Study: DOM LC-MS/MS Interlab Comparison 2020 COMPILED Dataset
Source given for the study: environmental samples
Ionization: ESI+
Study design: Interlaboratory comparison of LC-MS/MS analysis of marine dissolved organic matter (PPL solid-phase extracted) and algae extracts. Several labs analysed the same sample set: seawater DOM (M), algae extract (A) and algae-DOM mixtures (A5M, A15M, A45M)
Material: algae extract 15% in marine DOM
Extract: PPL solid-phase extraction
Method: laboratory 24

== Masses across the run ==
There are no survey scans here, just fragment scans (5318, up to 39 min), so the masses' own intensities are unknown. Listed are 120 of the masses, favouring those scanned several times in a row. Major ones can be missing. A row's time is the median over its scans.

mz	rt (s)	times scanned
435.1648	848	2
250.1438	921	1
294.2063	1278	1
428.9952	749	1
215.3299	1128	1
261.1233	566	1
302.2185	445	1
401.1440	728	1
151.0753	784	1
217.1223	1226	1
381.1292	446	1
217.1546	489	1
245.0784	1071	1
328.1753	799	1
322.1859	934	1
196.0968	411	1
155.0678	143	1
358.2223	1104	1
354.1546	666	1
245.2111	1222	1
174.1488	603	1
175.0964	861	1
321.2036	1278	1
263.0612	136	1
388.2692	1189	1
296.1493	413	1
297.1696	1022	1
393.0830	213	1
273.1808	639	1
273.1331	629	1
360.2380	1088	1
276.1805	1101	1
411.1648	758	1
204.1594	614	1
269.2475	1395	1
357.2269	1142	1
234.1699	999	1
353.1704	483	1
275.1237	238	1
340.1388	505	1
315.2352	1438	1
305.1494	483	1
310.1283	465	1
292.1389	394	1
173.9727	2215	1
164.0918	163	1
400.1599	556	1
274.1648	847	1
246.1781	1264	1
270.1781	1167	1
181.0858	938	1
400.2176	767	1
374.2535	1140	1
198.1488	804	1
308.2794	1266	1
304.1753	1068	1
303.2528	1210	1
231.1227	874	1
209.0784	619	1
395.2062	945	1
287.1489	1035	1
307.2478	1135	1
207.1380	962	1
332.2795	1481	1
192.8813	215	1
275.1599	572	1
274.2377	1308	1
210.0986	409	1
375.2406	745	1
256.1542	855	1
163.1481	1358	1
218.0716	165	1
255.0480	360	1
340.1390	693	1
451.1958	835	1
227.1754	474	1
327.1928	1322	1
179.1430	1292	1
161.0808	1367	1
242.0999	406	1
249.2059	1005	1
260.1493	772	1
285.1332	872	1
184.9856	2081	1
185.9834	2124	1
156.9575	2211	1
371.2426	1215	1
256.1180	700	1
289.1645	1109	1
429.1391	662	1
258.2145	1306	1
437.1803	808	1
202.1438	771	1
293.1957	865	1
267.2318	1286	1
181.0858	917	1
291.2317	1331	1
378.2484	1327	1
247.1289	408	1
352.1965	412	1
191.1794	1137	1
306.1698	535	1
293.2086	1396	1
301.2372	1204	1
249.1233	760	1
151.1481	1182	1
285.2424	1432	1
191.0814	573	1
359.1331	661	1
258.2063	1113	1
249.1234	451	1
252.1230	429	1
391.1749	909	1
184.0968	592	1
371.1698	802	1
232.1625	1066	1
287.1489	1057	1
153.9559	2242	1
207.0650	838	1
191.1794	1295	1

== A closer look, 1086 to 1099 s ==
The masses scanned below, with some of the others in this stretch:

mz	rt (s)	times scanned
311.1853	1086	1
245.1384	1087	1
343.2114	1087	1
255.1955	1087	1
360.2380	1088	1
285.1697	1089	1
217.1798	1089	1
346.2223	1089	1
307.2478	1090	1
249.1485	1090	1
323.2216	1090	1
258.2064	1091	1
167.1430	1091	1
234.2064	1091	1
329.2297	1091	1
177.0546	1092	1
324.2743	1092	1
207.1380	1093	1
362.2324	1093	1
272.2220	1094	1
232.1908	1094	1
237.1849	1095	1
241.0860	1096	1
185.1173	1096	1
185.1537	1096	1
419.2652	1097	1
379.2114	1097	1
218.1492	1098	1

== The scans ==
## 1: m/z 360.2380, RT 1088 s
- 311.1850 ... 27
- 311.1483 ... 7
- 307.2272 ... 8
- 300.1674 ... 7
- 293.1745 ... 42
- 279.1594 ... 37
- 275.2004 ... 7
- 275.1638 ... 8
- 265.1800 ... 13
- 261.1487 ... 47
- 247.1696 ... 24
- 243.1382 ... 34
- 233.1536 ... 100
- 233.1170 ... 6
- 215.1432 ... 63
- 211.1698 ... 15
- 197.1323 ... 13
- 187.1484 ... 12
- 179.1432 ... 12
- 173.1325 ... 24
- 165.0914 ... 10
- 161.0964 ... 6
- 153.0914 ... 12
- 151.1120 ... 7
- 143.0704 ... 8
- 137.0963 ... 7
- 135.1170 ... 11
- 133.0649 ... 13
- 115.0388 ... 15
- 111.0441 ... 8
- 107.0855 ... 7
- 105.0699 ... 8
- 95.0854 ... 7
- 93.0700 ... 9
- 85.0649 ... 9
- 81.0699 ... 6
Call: C18H34NO6+; most likely C18H30O6 as [M+NH4]+. No structure assigned. (p = 0.96).
Peaks:
- m/z 311.1850 C17H27O5+
- m/z 293.1745 C17H25O4+
- m/z 279.1594 C16H23O4+
- m/z 275.1638 C17H23O3+
- m/z 265.1800 C16H25O3+
- m/z 261.1487 C16H21O3+
- m/z 247.1696 C16H23O2+
- m/z 243.1382 C16H19O2+
- m/z 233.1536 C15H21O2+
- m/z 215.1432 C15H19O+
- m/z 211.1698 C13H23O2+
- m/z 197.1323 C15H17+
- m/z 187.1484 C14H19+
- m/z 179.1432 C12H19O+
- m/z 173.1325 C13H17+
- m/z 165.0914 C10H13O2+
- m/z 161.0964 C11H13O+
- m/z 153.0914 C9H13O2+
- m/z 151.1120 C10H15O+
- m/z 143.0704 C7H11O3+
- m/z 137.0963 C9H13O+
- m/z 135.1170 C10H15+
- m/z 133.0649 C9H9O+
- m/z 115.0388 C5H7O3+
- m/z 111.0441 C6H7O2+
- m/z 107.0855 C8H11+
- m/z 105.0699 C8H9+
- m/z 95.0854 C7H11+
- m/z 93.0700 C7H9+
- m/z 85.0649 C5H9O+
- m/z 81.0699 C6H9+

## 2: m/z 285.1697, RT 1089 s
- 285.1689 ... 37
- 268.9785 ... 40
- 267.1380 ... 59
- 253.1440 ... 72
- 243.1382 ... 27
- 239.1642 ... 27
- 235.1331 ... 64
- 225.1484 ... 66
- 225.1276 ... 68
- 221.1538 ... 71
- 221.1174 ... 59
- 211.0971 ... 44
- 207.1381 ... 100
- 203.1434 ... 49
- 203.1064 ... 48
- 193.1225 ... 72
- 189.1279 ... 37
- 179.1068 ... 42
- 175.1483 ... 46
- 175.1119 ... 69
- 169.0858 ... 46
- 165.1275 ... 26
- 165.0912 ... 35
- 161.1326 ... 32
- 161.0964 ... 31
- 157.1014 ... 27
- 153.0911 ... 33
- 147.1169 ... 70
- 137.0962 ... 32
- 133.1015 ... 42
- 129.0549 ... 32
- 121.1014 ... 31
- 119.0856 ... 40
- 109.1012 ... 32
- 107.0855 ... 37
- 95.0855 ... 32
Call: C15H25O5+; most likely C15H24O5 as [M+H]+. No structure assigned. (p = 0.80).
Peaks:
- m/z 285.1689 C15H25O5+ precursor
- m/z 253.1440 C14H21O4+
- m/z 239.1642 C14H23O3+
- m/z 235.1331 C14H19O3+
- m/z 225.1484 C13H21O3+
- m/z 221.1538 C14H21O2+
- m/z 221.1174 C13H17O3+
- m/z 211.0971 C11H15O4+
- m/z 207.1381 C13H19O2+
- m/z 203.1434 C14H19O+
- m/z 203.1064 C13H15O2+
- m/z 193.1225 C12H17O2+
- m/z 189.1279 C13H17O+
- m/z 179.1068 C11H15O2+
- m/z 175.1483 C13H19+
- m/z 175.1119 C12H15O+
- m/z 169.0858 C9H13O3+
- m/z 165.1275 C11H17O+
- m/z 165.0912 C10H13O2+
- m/z 161.1326 C12H17+
- m/z 157.1014 C12H13+
- m/z 153.0911 C9H13O2+
- m/z 147.1169 C11H15+
- m/z 137.0962 C9H13O+
- m/z 133.1015 C10H13+
- m/z 129.0549 C6H9O3+
- m/z 121.1014 C9H13+
- m/z 119.0856 C9H11+
- m/z 109.1012 C8H13+
- m/z 107.0855 C8H11+
- m/z 95.0855 C7H11+

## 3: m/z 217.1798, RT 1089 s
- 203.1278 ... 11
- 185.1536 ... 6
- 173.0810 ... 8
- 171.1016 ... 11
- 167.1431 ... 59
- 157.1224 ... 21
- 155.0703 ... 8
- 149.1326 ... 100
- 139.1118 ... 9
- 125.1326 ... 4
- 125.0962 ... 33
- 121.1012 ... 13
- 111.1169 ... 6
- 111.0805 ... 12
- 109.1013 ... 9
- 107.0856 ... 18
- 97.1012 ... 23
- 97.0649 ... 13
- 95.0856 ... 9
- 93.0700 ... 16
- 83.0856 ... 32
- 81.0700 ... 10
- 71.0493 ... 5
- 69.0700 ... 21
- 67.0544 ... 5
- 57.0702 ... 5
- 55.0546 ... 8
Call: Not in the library, but it fragments like Dodecanedioic acid (O=C(O)CCCCCCCCCCC(=O)O) offset by -13.9793 = +H2 -O. That gives C12H24O3 ([M+H]+). The scaffold is a hypothesis.
Peaks:
- m/z 185.1536 C11H21O2+
- m/z 167.1431 C11H19O+
- m/z 149.1326 C11H17+
- m/z 125.1326 C9H17+
- m/z 121.1012 C9H13+
- m/z 111.1169 C8H15+
- m/z 111.0805 C7H11O+
- m/z 109.1013 C8H13+
- m/z 107.0856 C8H11+
- m/z 97.1012 C7H13+
- m/z 97.0649 C6H9O+
- m/z 95.0856 C7H11+
- m/z 93.0700 C7H9+
- m/z 83.0856 C6H11+
- m/z 81.0700 C6H9+
- m/z 71.0493 C4H7O+
- m/z 69.0700 C5H9+
- m/z 67.0544 C5H7+
- m/z 57.0702 C4H9+
- m/z 55.0546 C4H7+

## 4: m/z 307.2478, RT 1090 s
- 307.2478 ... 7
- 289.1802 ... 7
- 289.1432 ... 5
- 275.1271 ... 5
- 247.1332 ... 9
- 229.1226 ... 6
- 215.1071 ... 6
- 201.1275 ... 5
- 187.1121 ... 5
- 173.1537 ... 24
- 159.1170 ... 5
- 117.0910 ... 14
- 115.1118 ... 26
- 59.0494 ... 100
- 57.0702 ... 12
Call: C16H35O5+; most likely C16H34O5 as [M+H]+. No structure assigned. (p = 0.99). Class: Organooxygen compounds.
Peaks:
- m/z 307.2478 C16H35O5+ precursor
- m/z 173.1537 C10H21O2+
- m/z 159.1170 C12H15+
- m/z 117.0910 C6H13O2+
- m/z 115.1118 C7H15O+
- m/z 59.0494 C3H7O+
- m/z 57.0702 C4H9+
Possible structures for C16H34O5 [M+H]+ (probability):
- 3-[3-[3-(3-butoxypropoxy)propoxy]propoxy]propan-1-ol, CCCCOCCCOCCCOCCCOCCCO: 0.23
- CCCCOCC(C)OCC(C)OCC(C)OCC(C)O: 0.13
- not listed: 0.64

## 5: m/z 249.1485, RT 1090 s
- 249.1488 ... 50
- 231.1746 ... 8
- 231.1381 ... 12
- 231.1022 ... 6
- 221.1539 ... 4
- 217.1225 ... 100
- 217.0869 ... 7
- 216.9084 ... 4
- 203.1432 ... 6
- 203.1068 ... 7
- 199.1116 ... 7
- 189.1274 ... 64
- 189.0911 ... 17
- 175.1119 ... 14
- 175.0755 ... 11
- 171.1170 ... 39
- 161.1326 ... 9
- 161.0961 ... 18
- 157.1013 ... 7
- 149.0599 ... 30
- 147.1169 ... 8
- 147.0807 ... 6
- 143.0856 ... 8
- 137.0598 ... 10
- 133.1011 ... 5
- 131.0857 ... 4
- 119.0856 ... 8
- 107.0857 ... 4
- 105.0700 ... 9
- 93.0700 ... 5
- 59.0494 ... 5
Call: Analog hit: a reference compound | CC1C(=O)OC2C1CCC1(C)C(=O)C(=O)C(O)C(C)C21 | [M+H]+ | delta -31.9898 | -O2. That gives C15H20O3 ([M+H]+). The scaffold is a hypothesis.
Peaks:
- m/z 249.1488 C15H21O3+ precursor
- m/z 231.1381 C15H19O2+
- m/z 217.1225 C14H17O2+
- m/z 203.1432 C14H19O+
- m/z 199.1116 C14H15O+
- m/z 189.1274 C13H17O+
- m/z 189.0911 C12H13O2+
- m/z 175.1119 C12H15O+
- m/z 175.0755 C11H11O2+
- m/z 171.1170 C13H15+
- m/z 161.1326 C12H17+
- m/z 161.0961 C11H13O+
- m/z 157.1013 C12H13+
- m/z 147.1169 C11H15+
- m/z 147.0807 C10H11O+
- m/z 143.0856 C11H11+
- m/z 133.1011 C10H13+
- m/z 131.0857 C10H11+
- m/z 119.0856 C9H11+
- m/z 107.0857 C8H11+
- m/z 105.0700 C8H9+
- m/z 93.0700 C7H9+

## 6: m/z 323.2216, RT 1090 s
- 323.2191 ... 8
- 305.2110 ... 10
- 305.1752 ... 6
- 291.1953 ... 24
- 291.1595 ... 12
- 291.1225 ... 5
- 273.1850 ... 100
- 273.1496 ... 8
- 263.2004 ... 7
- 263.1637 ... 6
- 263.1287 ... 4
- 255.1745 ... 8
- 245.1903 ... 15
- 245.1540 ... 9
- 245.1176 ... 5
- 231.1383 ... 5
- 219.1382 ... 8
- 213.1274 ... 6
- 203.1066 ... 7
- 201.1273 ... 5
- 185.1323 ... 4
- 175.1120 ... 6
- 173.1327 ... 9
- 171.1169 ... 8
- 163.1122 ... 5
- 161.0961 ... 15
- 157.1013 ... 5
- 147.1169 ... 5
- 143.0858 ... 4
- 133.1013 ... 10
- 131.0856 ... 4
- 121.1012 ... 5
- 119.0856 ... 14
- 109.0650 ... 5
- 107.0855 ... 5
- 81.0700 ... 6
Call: Composition C19H31O4+; not identified further. (p = 1.00).
Peaks:
- m/z 323.2191 C19H31O4+ precursor
- m/z 305.2110 C19H29O3+
- m/z 291.1953 C18H27O3+
- m/z 273.1850 C18H25O2+
- m/z 263.2004 C17H27O2+
- m/z 263.1637 C16H23O3+
- m/z 255.1745 C18H23O+
- m/z 245.1903 C17H25O+
- m/z 245.1540 C16H21O2+
- m/z 219.1382 C14H19O2+
- m/z 175.1120 C12H15O+
- m/z 173.1327 C13H17+
- m/z 171.1169 C13H15+
- m/z 163.1122 C11H15O+
- m/z 161.0961 C11H13O+
- m/z 157.1013 C12H13+
- m/z 147.1169 C11H15+
- m/z 143.0858 C11H11+
- m/z 133.1013 C10H13+
- m/z 131.0856 C10H11+
- m/z 121.1012 C9H13+
- m/z 119.0856 C9H11+
- m/z 109.0650 C7H9O+
- m/z 107.0855 C8H11+
- m/z 81.0700 C6H9+

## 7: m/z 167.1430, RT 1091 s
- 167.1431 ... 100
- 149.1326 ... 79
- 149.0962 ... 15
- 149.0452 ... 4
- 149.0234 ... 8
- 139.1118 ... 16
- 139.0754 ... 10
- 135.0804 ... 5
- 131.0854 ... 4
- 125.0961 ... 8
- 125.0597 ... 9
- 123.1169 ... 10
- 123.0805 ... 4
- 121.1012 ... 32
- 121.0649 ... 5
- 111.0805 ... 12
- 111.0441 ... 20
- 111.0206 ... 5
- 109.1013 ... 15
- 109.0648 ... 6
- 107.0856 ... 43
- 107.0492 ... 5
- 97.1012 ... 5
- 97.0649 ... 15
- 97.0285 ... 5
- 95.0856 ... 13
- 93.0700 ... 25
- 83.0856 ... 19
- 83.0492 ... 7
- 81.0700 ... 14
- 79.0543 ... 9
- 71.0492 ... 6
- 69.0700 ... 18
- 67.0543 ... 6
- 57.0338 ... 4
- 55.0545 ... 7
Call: Composition C11H19O+; not identified further. (p = 1.00).
Peaks:
- m/z 167.1431 C11H19O+ precursor
- m/z 149.1326 C11H17+
- m/z 139.1118 C9H15O+
- m/z 125.0961 C8H13O+
- m/z 123.1169 C9H15+
- m/z 123.0805 C8H11O+
- m/z 121.1012 C9H13+
- m/z 111.0805 C7H11O+
- m/z 109.1013 C8H13+
- m/z 109.0648 C7H9O+
- m/z 107.0856 C8H11+
- m/z 97.1012 C7H13+
- m/z 97.0649 C6H9O+
- m/z 95.0856 C7H11+
- m/z 93.0700 C7H9+
- m/z 83.0856 C6H11+
- m/z 83.0492 C5H7O+
- m/z 81.0700 C6H9+
- m/z 79.0543 C6H7+
- m/z 71.0492 C4H7O+
- m/z 69.0700 C5H9+
- m/z 67.0543 C5H7+
- m/z 57.0338 C3H5O+
- m/z 55.0545 C4H7+

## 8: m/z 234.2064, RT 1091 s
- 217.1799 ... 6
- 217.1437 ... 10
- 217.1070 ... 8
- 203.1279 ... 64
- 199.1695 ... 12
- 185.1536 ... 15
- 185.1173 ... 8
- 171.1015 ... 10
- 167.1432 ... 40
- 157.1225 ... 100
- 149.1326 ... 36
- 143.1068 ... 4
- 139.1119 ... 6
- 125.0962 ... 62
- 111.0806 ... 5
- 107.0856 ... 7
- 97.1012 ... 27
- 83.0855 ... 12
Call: C12H28NO3+; most likely C12H24O3 as [M+NH4]+. No structure assigned. (p = 0.96).
Peaks:
- m/z 217.1799 C12H25O3+
- m/z 199.1695 C12H23O2+
- m/z 185.1536 C11H21O2+
- m/z 167.1432 C11H19O+
- m/z 157.1225 C9H17O2+
- m/z 149.1326 C11H17+
- m/z 139.1119 C9H15O+
- m/z 125.0962 C8H13O+
- m/z 111.0806 C7H11O+
- m/z 107.0856 C8H11+
- m/z 97.1012 C7H13+
- m/z 83.0855 C6H11+

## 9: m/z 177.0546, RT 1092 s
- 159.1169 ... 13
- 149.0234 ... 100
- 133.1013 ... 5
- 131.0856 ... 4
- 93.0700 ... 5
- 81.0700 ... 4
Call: Composition C10H9O3+; not identified further. (p = 0.96).
Peaks:
- m/z 149.0234 C8H5O3+
- m/z 93.0700 C7H9+
Possible structures for C10H10O4 [M+H-H2O]+ (probability):
- Monoethyl phthalate, CCOC(=O)c1ccccc1C(=O)O: 0.19
- not listed: 0.81

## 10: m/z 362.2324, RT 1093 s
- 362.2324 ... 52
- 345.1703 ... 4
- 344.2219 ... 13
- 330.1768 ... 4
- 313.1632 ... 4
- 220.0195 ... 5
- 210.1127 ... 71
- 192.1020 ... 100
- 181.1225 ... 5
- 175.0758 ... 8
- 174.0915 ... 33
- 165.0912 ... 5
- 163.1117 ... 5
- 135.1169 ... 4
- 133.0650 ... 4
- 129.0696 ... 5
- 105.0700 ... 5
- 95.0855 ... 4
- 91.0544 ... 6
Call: Composition C21H32NO4+; not identified further. (p = 0.99).
Peaks:
- m/z 362.2324 C21H32NO4+ precursor
- m/z 344.2219 C21H30NO3+
- m/z 210.1127 C11H16NO3+
- m/z 192.1020 C11H14NO2+
- m/z 181.1225 C11H17O2+
- m/z 175.0758 C11H11O2+
- m/z 174.0915 C11H12NO+
- m/z 165.0912 C10H13O2+
- m/z 163.1117 C11H15O+
- m/z 135.1169 C10H15+
- m/z 133.0650 C9H9O+
- m/z 129.0696 C10H9+
- m/z 105.0700 C8H9+
- m/z 95.0855 C7H11+
- m/z 91.0544 C7H7+

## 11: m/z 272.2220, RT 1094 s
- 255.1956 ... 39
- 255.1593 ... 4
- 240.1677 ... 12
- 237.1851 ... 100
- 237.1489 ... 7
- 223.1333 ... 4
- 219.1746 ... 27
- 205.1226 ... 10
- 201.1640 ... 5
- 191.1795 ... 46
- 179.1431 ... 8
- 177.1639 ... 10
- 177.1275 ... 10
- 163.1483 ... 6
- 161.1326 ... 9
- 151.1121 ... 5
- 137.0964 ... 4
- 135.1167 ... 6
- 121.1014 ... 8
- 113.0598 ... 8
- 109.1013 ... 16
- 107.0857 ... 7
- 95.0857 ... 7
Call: Composition C15H30NO3+; not identified further. (p = 1.00).
Peaks:
- m/z 255.1956 C15H27O3+
- m/z 237.1851 C15H25O2+
- m/z 219.1746 C15H23O+
- m/z 201.1640 C15H21+
- m/z 191.1795 C14H23+
- m/z 179.1431 C12H19O+
- m/z 177.1639 C13H21+
- m/z 177.1275 C12H17O+
- m/z 163.1483 C12H19+
- m/z 161.1326 C12H17+
- m/z 137.0964 C9H13O+
- m/z 135.1167 C10H15+
- m/z 121.1014 C9H13+
- m/z 113.0598 C6H9O2+
- m/z 109.1013 C8H13+
- m/z 107.0857 C8H11+
- m/z 95.0857 C7H11+

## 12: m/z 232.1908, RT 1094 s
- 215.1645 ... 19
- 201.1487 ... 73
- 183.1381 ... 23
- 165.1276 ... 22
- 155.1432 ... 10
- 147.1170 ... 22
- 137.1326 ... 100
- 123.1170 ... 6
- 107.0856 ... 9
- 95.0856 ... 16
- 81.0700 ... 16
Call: Composition C12H26NO3+; not identified further. (p = 1.00). Class: Fatty Acyls.
Peaks:
- m/z 215.1645 C12H23O3+
- m/z 201.1487 C11H21O3+
- m/z 183.1381 C11H19O2+
- m/z 165.1276 C11H17O+
- m/z 155.1432 C10H19O+
- m/z 147.1170 C11H15+
- m/z 137.1326 C10H17+
- m/z 123.1170 C9H15+
- m/z 107.0856 C8H11+
- m/z 95.0856 C7H11+
- m/z 81.0700 C6H9+

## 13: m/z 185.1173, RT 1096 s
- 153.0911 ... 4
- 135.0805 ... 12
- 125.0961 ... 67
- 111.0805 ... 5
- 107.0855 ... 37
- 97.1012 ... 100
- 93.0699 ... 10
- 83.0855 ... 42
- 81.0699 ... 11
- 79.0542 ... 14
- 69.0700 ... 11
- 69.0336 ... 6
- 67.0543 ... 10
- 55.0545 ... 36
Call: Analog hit: Azelaic acid | O=C(O)CCCCCCCC(=O)O | [M+H-H2O]+ | delta +14.0157 | +CH2. Ion formula C10H17O3+. Likely change: one more CH2 (methylated form or homolog). Treat the relationship as a lead only.
Peaks:
- m/z 135.0805 C9H11O+
- m/z 125.0961 C8H13O+
- m/z 111.0805 C7H11O+
- m/z 107.0855 C8H11+
- m/z 97.1012 C7H13+
- m/z 93.0699 C7H9+
- m/z 83.0855 C6H11+
- m/z 81.0699 C6H9+
- m/z 79.0542 C6H7+
- m/z 69.0700 C5H9+
- m/z 69.0336 C4H5O+
- m/z 67.0543 C5H7+
- m/z 55.0545 C4H7+

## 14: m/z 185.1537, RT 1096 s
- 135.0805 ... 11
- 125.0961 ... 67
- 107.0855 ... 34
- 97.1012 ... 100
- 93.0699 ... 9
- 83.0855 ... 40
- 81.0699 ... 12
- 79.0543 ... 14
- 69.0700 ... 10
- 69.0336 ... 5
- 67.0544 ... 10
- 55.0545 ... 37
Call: C11H21O2+; most likely C11H20O2 as [M+H]+. No structure assigned. (p = 0.80).
Peaks:
- m/z 125.0961 C8H13O+
- m/z 107.0855 C8H11+
- m/z 97.1012 C7H13+
- m/z 93.0699 C7H9+
- m/z 83.0855 C6H11+
- m/z 81.0699 C6H9+
- m/z 79.0543 C6H7+
- m/z 69.0700 C5H9+
- m/z 69.0336 C4H5O+
- m/z 67.0544 C5H7+
- m/z 55.0545 C4H7+

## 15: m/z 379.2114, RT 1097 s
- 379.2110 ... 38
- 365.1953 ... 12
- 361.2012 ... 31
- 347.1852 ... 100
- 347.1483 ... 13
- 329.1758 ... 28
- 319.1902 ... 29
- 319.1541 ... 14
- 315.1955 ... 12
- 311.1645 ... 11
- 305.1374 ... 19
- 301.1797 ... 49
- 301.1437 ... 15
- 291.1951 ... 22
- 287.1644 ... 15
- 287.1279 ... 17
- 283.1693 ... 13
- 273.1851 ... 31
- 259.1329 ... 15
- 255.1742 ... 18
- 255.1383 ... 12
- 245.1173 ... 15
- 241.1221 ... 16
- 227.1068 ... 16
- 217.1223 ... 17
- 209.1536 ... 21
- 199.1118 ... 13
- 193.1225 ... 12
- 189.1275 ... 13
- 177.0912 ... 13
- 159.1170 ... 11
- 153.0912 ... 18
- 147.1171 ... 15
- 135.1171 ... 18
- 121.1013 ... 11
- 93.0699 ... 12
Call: Composition C21H31O6+; not identified further. (p = 1.00).
Peaks:
- m/z 379.2110 C21H31O6+ precursor
- m/z 365.1953 C20H29O6+
- m/z 361.2012 C21H29O5+
- m/z 347.1852 C20H27O5+
- m/z 329.1758 C20H25O4+
- m/z 319.1902 C19H27O4+
- m/z 319.1541 C18H23O5+
- m/z 315.1955 C20H27O3+
- m/z 311.1645 C20H23O3+
- m/z 301.1797 C19H25O3+
- m/z 301.1437 C18H21O4+
- m/z 291.1951 C18H27O3+
- m/z 287.1644 C18H23O3+
- m/z 283.1693 C19H23O2+
- m/z 273.1851 C18H25O2+
- m/z 259.1329 C16H19O3+
- m/z 255.1742 C18H23O+
- m/z 245.1173 C15H17O3+
- m/z 217.1223 C14H17O2+
- m/z 209.1536 C13H21O2+
- m/z 199.1118 C14H15O+
- m/z 193.1225 C12H17O2+
- m/z 189.1275 C13H17O+
- m/z 177.0912 C11H13O2+
- m/z 159.1170 C12H15+
- m/z 153.0912 C9H13O2+
- m/z 147.1171 C11H15+
- m/z 135.1171 C10H15+
- m/z 121.1013 C9H13+
- m/z 93.0699 C7H9+

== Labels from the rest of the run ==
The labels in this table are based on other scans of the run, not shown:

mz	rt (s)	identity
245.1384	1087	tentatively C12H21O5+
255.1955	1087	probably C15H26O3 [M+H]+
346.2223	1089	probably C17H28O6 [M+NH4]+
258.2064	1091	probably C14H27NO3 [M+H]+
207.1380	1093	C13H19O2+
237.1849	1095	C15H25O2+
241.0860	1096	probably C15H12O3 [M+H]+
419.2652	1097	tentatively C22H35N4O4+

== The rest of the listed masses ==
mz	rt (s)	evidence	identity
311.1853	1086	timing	probably [M+H-H2O]+ of the molecule that gives 346.2223 (C17H28O6)
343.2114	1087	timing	probably [M+H]+ of the molecule that gives 360.2380 (C18H30O6)
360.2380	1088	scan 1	probably C18H30O6 [M+NH4]+
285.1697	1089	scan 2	probably C15H24O5 [M+H]+
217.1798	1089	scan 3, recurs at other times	probably C12H24O3 [M+H]+ (perhaps background, or a peak's tail)
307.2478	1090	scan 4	probably C16H34O5 [M+H]+
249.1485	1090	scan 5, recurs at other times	probably C15H20O3 [M+H]+ (perhaps background, or a peak's tail)
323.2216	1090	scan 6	C19H31O4+
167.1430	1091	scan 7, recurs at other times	C11H19O+ (perhaps background, or a peak's tail)
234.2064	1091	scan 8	probably C12H24O3 [M+NH4]+
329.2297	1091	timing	probably [M+Na]+ of the molecule that gives 307.2478 (C16H34O5)
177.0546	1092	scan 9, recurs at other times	C10H9O3+ (perhaps background, or a peak's tail)
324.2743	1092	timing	probably [M+NH4]+ of the molecule that gives 307.2478 (C16H34O5)
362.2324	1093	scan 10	C21H32NO4+
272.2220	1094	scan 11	C15H30NO3+
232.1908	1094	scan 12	C12H26NO3+
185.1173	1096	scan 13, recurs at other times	C10H17O3+ (perhaps background, or a peak's tail)
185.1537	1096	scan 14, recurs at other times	probably C11H20O2 [M+H]+ (perhaps background, or a peak's tail)
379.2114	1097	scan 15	C21H31O6+
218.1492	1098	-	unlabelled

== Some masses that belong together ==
- At 1088 s, 2 masses probably come from one molecule, C18H30O6: 360.2380 [M+NH4]+ and 343.2114 [M+H]+.
- At 1089 s, 2 masses probably come from one molecule, C17H28O6: 346.2223 [M+NH4]+ and 311.1853 [M+H-H2O]+.
- At 1090 s, 3 masses probably come from one molecule, C16H34O5: 307.2478 [M+H]+, 329.2297 [M+Na]+ and 324.2743 [M+NH4]+.